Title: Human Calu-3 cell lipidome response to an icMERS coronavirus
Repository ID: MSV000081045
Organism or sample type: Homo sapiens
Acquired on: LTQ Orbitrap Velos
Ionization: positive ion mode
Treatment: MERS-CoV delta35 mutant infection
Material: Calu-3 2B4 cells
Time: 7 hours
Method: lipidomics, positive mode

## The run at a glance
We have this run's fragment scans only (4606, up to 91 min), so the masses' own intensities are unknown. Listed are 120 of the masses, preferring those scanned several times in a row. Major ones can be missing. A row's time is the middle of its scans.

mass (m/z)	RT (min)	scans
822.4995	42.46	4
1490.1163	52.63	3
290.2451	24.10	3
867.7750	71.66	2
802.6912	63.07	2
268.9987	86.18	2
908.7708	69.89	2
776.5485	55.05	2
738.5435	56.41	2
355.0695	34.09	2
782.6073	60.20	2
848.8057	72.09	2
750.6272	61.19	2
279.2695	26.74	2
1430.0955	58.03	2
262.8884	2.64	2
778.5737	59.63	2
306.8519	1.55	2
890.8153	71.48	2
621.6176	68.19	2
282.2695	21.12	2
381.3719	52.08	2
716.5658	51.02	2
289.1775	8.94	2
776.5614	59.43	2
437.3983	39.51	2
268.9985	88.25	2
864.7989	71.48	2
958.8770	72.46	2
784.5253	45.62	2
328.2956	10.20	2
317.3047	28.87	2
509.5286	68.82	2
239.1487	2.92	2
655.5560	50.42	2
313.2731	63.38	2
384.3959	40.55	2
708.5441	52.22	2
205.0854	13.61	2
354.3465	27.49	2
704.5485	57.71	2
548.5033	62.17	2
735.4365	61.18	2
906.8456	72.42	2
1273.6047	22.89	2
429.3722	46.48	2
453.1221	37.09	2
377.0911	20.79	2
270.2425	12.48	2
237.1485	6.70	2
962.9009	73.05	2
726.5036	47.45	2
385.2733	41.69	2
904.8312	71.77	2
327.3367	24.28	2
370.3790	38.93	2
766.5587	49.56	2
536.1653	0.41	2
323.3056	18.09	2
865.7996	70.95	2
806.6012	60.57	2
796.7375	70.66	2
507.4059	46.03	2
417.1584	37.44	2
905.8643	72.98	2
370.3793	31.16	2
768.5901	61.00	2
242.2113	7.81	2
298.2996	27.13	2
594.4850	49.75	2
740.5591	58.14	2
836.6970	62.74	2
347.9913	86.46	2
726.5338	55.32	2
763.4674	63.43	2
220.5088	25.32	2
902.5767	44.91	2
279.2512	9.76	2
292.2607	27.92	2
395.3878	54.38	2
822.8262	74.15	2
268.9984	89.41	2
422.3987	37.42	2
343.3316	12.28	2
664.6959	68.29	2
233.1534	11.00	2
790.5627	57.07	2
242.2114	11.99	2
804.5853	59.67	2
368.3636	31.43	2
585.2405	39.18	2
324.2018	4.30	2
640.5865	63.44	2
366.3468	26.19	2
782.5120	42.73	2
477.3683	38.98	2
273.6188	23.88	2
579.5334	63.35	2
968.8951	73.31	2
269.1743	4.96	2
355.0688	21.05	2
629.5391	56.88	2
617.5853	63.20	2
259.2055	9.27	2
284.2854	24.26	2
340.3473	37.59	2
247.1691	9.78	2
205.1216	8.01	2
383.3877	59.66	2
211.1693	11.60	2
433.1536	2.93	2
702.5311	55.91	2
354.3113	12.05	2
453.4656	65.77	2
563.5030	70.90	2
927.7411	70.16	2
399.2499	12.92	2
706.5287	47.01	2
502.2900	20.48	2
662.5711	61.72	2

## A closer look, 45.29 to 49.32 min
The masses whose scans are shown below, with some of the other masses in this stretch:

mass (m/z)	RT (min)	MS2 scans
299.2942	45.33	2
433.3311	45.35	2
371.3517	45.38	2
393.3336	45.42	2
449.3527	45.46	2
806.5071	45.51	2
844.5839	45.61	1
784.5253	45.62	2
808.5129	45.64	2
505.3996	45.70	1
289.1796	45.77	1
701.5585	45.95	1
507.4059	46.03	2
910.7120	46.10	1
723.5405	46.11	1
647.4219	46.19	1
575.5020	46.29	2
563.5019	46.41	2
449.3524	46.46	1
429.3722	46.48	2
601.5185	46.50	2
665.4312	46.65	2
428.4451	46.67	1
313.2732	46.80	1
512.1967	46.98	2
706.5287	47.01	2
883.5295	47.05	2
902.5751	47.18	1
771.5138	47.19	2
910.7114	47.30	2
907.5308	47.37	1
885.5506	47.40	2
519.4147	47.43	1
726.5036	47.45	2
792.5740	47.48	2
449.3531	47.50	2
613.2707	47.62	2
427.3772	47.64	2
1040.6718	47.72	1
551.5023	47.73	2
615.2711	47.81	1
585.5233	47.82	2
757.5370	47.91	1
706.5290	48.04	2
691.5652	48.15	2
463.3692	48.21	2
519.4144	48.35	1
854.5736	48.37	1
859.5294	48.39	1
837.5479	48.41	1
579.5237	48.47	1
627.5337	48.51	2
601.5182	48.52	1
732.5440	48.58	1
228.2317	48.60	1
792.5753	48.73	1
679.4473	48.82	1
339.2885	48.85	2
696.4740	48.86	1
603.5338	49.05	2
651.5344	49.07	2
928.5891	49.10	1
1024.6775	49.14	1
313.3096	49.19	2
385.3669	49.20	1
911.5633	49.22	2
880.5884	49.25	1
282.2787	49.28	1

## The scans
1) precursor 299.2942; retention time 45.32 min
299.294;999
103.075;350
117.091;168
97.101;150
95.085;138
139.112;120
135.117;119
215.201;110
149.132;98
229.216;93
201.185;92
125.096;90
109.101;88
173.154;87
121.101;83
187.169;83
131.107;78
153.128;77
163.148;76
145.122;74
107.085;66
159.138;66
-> The ion is C19H39O2+. Estimated probability 1.00. Likely class: Fatty Acyls.
Annotated peaks:
- 299.294 = precursor
- 229.216 = C14H29O2+ loss of C5H10
- 215.201 = C13H27O2+ loss of C6H12
- 201.185 = C12H25O2+ loss of C7H14
- 187.169 = C11H23O2+
- 173.154 = C10H21O2+
- 163.148 = C12H19+
- 159.138 = C9H19O2+
- 153.128 = C10H17O+
- 149.132 = C11H17+
- 145.122 = C8H17O2+
- 139.112 = C9H15O+
- 135.117 = C10H15+
- 131.107 = C7H15O2+
- 125.096 = C8H13O+
- 121.101 = C9H13+
- 117.091 = C6H13O2+
- 109.101 = C8H13+
- 107.085 = C8H11+
- 103.075 = C5H11O2+
- 97.101 = C7H13+
- 95.085 = C7H11+

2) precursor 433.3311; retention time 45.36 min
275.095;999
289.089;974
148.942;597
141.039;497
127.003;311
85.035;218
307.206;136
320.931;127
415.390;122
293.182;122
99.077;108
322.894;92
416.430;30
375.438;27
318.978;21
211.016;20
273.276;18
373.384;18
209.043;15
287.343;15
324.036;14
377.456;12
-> Best ion formula, uncertain: C27H45O4+. A better scan would help confirm this. Some main peaks are unassigned, so the spectrum may be mixed.

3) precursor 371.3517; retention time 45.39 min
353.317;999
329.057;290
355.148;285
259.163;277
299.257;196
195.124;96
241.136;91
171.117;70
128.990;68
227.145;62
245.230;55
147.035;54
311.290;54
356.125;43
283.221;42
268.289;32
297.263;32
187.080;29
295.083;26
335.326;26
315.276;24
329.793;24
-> Best ion formula, uncertain: C23H47O3+. This ion alone may not settle the call. Some main peaks are unassigned, so the spectrum may be mixed.

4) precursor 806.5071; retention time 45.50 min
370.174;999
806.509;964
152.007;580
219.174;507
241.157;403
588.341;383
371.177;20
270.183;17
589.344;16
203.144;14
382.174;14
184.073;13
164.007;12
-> [M+Na]+ of C48H69N3O6; a weak lead is CC(C)Cc1cc(Cn2c(=O)n(Cc3cc(CC(C)C)c(O)c(C(C)(C)C)c3)c(=O)n(Cc3cc(CC(C)C)c(O)c(C(C)(C)C)c3)c2=O)cc(C(C)(C)C)c1O or something close to it. Estimated probability 0.51. Likely class: Benzene and substituted derivatives.
Annotated peaks:
- 806.509 = precursor
- 370.174 = C18H25N3NaO4+
- 241.157 = C15H22NaO+
- 219.174 = C15H23O+
- 152.007 = C3H3N3NaO3+

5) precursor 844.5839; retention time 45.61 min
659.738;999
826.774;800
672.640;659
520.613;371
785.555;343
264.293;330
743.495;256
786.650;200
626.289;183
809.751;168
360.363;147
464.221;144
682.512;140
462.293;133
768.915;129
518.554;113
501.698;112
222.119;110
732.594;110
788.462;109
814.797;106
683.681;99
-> Best ion formula, uncertain: C49H83NO8P+.

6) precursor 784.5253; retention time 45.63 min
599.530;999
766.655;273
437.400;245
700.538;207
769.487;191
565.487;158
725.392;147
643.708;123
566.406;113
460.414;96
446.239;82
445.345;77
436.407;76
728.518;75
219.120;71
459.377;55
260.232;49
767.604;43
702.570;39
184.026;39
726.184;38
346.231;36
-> Best ion formula, uncertain: C48H70N3O6+. This ion alone may not settle the call. Estimated probability 0.73.
Annotated peaks:
- 599.530 = C42H67N2+
- 566.406 = C35H54N2O4+•
- 565.487 = C38H63NO2+•
- 460.414 = C30H54NO2+
- 437.400 = C28H53O3+
- 260.232 = C13H30N3O2+

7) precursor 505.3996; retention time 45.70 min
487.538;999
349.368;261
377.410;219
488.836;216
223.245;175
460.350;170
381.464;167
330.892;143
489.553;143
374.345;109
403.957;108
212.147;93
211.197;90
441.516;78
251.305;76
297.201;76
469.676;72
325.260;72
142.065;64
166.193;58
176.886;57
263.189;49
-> Best ion formula, uncertain: C30H53N2O4+. A better scan would help confirm this.

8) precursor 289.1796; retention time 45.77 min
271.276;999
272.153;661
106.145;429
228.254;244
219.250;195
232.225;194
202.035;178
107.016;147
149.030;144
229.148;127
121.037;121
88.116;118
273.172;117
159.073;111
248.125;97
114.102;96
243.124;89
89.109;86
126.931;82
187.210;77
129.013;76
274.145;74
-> Best ion formula, uncertain: C18H25O3+. A better scan would help confirm this. Some main peaks are unassigned, so the spectrum may be mixed.

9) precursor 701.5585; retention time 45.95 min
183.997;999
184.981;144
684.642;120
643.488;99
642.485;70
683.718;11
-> Best ion formula, uncertain: C39H78N2O6P+. A better scan would help confirm this. Some main peaks are unassigned, so the spectrum may be mixed.

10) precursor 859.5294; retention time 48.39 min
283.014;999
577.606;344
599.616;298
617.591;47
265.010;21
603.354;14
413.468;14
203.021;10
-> Best ion formula, uncertain: C43H81NaO13P+.

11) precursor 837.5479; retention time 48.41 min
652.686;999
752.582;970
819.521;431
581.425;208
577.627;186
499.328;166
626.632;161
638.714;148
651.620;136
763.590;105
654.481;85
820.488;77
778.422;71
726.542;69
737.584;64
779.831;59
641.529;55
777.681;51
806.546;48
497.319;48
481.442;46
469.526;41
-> Best ion formula, uncertain: C43H82O13P+. This ion alone may not settle the call. Some main peaks are unassigned, so the spectrum may be mixed.

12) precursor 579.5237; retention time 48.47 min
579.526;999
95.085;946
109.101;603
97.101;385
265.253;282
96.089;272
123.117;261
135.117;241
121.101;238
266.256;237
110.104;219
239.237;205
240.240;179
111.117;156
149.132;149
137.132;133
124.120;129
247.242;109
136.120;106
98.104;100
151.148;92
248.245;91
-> By mass alone: 151.148 C11H19+, 149.132 C11H17+, 137.132 C10H17+, 135.117 C10H15+, 123.117 C9H15+, 121.101 C9H13+, 111.117 C8H15+, 109.101 C8H13+, 97.101 C7H13+, 95.085 C7H11+. Formula candidates: C39H67N2O+, score 0.14.

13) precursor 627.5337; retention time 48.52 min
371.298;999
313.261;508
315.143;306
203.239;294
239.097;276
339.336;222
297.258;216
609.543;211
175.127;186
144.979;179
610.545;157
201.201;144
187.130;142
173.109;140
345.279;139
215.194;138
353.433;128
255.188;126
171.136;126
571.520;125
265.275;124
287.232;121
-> Best ion formula, uncertain: C41H71O4+.

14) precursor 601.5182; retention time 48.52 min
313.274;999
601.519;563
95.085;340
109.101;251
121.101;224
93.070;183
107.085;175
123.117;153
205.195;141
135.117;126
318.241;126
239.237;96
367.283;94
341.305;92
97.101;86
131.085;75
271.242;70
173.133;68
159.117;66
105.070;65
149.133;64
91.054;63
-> Best ion formula, uncertain: C39H69O4+.
Annotated peaks:
- 601.519 = precursor
- 341.305 = C21H41O3+
- 313.274 = C19H37O3+
- 271.242 = C20H31+
- 239.237 = C16H31O+
- 205.195 = C15H25+
- 173.133 = C13H17+
- 159.117 = C12H15+
- 149.133 = C11H17+
- 135.117 = C10H15+
- 131.085 = C10H11+
- 123.117 = C9H15+
- 121.101 = C9H13+
- 109.101 = C8H13+
- 107.085 = C8H11+
- 105.070 = C8H9+
- 97.101 = C7H13+
- 95.085 = C7H11+
- 93.070 = C7H9+
- 91.054 = C7H7+

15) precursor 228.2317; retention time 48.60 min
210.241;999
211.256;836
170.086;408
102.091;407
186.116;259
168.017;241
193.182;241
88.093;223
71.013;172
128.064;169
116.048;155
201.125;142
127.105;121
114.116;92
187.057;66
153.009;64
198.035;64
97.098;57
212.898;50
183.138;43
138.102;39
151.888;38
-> By mass alone: 102.091 C5H12NO+.

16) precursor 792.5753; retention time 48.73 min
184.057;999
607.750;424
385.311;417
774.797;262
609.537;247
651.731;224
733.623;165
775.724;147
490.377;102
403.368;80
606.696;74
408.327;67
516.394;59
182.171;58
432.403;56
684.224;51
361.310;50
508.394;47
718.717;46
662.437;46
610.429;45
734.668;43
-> Best ion formula, uncertain: C42H83NO10P+. A better scan would help confirm this. Estimated probability 0.82.
Annotated peaks:
- 662.437 = C34H65NO9P+
- 609.537 = C38H74O3P+
- 408.327 = C28H42NO+
- 385.311 = C26H41O2+
- 361.310 = C24H41O2+

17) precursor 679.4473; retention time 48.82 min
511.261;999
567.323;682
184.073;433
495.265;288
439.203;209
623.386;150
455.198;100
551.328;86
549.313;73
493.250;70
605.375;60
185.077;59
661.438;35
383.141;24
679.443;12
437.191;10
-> Precursor loses C4H8 to 623.386. Formula candidates: C44H59N2O4+, score 0.39.

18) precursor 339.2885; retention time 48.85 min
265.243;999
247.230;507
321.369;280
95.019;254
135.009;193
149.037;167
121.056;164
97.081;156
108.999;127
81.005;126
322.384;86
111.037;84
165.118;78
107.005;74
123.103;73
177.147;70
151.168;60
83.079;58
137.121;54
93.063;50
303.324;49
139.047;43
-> The ion is C21H39O3+. A better scan would help confirm this. Some main peaks are unassigned, so the spectrum may be mixed.

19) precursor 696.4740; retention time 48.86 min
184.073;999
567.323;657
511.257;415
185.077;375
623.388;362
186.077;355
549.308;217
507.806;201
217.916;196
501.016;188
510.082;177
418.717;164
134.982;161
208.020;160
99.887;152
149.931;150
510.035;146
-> Best ion formula, uncertain: C42H67NO5P+. A better scan would help confirm this.

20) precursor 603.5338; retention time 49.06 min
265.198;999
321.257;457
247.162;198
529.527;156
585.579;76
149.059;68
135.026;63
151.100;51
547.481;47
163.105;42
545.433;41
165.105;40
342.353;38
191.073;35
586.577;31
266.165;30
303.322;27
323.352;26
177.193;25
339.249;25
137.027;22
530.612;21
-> The ion is C39H71O4+. A better scan would help confirm this.

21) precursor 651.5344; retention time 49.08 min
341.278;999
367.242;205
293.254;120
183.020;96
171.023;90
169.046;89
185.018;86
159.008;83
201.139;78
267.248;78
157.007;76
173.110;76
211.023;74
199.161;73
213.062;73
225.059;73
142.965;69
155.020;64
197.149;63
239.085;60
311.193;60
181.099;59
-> The ion is C43H71O4+. A better scan would help confirm this. Some main peaks are unassigned, so the spectrum may be mixed.

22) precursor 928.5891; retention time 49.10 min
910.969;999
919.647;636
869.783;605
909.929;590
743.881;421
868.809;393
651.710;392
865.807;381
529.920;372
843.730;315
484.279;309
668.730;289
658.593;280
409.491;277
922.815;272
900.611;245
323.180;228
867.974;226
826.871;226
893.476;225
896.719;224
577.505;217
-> Best ion formula, uncertain: C49H87NO13P+. A better scan would help confirm this. Some main peaks are unassigned, so the spectrum may be mixed.

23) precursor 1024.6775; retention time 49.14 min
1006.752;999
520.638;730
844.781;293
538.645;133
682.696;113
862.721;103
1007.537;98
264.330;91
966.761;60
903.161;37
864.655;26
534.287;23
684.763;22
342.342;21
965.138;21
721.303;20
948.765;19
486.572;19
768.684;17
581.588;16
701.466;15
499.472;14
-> Best ion formula, uncertain: C52H98NO18+. A better scan would help confirm this. Some main peaks are unassigned, so the spectrum may be mixed.

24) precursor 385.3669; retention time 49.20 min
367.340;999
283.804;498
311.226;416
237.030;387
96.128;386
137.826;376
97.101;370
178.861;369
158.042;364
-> Best ion formula, uncertain: C24H49O3+. This ion alone may not settle the call.

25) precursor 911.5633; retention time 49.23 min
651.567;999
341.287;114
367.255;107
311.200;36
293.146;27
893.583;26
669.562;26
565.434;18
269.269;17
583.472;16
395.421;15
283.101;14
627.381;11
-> Likely the lipid PI 38:3 (C47H85O13P, [M+Na]+). A better scan would help confirm this. Estimated probability 0.79.

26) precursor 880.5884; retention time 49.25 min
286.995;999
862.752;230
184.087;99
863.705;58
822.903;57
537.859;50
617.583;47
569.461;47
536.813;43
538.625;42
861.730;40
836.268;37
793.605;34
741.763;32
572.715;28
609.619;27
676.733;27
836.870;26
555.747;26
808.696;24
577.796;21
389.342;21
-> Likely the lipid PI 36:2 (C45H83O13P, [M+NH4]+). This ion alone may not settle the call. Estimated probability 0.78.
Annotated peaks:
- 286.995 = C10H8O8P+

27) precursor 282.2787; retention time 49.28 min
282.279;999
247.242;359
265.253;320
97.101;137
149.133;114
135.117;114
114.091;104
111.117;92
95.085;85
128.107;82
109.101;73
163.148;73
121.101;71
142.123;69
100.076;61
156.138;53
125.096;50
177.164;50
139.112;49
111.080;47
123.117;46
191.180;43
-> A weak lead: FA 18:1 amide, C18H35NO, [M+H]+. Estimated probability 0.61.
Annotated peaks:
- 282.279 = precursor
- 265.253 = C18H33O+ loss of NH3
- 247.242 = C18H31+ loss of H2O + NH3
- 156.138 = C9H18NO+
- 149.133 = C11H17+
- 142.123 = C8H16NO+
- 139.112 = C9H15O+
- 135.117 = C10H15+
- 128.107 = C7H14NO+
- 125.096 = C8H13O+
- 123.117 = C9H15+
- 121.101 = C9H13+
- 114.091 = C6H12NO+
- 111.117 = C8H15+
- 111.080 = C7H11O+
- 109.101 = C8H13+
- 100.076 = C5H10NO+
- 97.101 = C7H13+
- 95.085 = C7H11+

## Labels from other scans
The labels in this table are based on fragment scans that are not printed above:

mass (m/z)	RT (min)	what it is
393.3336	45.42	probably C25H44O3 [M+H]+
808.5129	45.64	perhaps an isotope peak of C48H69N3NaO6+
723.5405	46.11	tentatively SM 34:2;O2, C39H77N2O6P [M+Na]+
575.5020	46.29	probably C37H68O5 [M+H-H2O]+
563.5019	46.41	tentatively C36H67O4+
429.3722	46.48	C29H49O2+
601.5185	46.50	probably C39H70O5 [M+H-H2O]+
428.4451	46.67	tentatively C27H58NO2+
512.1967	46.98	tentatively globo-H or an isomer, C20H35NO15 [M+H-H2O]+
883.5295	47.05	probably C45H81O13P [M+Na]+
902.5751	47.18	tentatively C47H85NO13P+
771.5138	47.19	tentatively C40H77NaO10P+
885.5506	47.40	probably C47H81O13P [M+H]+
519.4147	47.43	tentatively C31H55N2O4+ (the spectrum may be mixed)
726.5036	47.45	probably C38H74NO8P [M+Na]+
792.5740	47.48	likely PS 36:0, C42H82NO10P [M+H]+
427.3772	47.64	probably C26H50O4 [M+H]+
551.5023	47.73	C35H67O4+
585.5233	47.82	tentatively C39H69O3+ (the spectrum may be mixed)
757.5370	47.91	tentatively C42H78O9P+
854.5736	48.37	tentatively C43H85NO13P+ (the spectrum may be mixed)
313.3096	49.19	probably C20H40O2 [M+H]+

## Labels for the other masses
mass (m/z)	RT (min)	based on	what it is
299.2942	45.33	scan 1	C19H39O2+
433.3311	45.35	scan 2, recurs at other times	tentatively C27H45O4+ (the spectrum may be mixed) (perhaps background, or a peak's tail)
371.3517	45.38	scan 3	tentatively C23H47O3+ (the spectrum may be mixed)
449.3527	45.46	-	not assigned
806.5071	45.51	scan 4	tentatively CC(C)Cc1cc(Cn2c(=O)n(Cc3cc(CC(C)C)c(O)c(C(C)(C)C)c3)c(=O)n(Cc3cc(CC(C)C)c(O)c(C(C)(C)C)c3)c2=O)cc(C(C)(C)C)c1O or an isomer, C48H69N3O6 [M+Na]+, usually a lab contaminant
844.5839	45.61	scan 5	tentatively C49H83NO8P+
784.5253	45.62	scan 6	tentatively C48H70N3O6+
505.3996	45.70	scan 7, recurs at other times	tentatively C30H53N2O4+ (perhaps background, or a peak's tail)
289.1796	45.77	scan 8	tentatively C18H25O3+ (the spectrum may be mixed)
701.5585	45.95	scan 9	tentatively C39H78N2O6P+ (the spectrum may be mixed)
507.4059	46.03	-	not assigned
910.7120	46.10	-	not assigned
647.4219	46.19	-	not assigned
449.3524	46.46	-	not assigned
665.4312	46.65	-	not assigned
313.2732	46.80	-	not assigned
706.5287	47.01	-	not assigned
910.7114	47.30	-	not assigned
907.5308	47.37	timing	probably [M+Na]+ of the molecule that gives 885.5506 (C47H81O13P)
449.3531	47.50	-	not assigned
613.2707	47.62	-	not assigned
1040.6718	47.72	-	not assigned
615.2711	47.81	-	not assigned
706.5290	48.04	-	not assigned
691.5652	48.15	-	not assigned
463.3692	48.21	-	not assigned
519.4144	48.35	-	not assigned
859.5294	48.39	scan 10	tentatively C43H81NaO13P+
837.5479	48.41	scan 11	tentatively C43H82O13P+ (the spectrum may be mixed)
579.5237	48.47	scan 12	not assigned
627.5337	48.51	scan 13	tentatively C41H71O4+
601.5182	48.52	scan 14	tentatively C39H69O4+
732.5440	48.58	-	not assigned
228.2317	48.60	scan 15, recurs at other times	not assigned (perhaps background, or a peak's tail)
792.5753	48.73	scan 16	tentatively C42H83NO10P+
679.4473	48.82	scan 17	not assigned
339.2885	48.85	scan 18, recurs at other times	probably C21H39O3+ (the spectrum may be mixed) (perhaps background, or a peak's tail)
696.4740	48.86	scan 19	tentatively C42H67NO5P+
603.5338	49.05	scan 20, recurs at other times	probably C39H71O4+ (perhaps background, or a peak's tail)
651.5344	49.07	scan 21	probably C43H71O4+ (the spectrum may be mixed)
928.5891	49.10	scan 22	tentatively C49H87NO13P+ (the spectrum may be mixed)
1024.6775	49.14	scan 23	tentatively C52H98NO18+ (the spectrum may be mixed)
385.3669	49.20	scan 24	tentatively C24H49O3+
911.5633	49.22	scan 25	likely PI 38:3, C47H85O13P [M+Na]+
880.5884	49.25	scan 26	likely PI 36:2, C45H83O13P [M+NH4]+
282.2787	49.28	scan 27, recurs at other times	tentatively FA 18:1 amide, C18H35NO [M+H]+, usually a lab contaminant (perhaps background, or a peak's tail)

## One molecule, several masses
- At 47.40 min, 2 masses probably come from one molecule, C47H81O13P: 885.5506 [M+H]+ and 907.5308 [M+Na]+.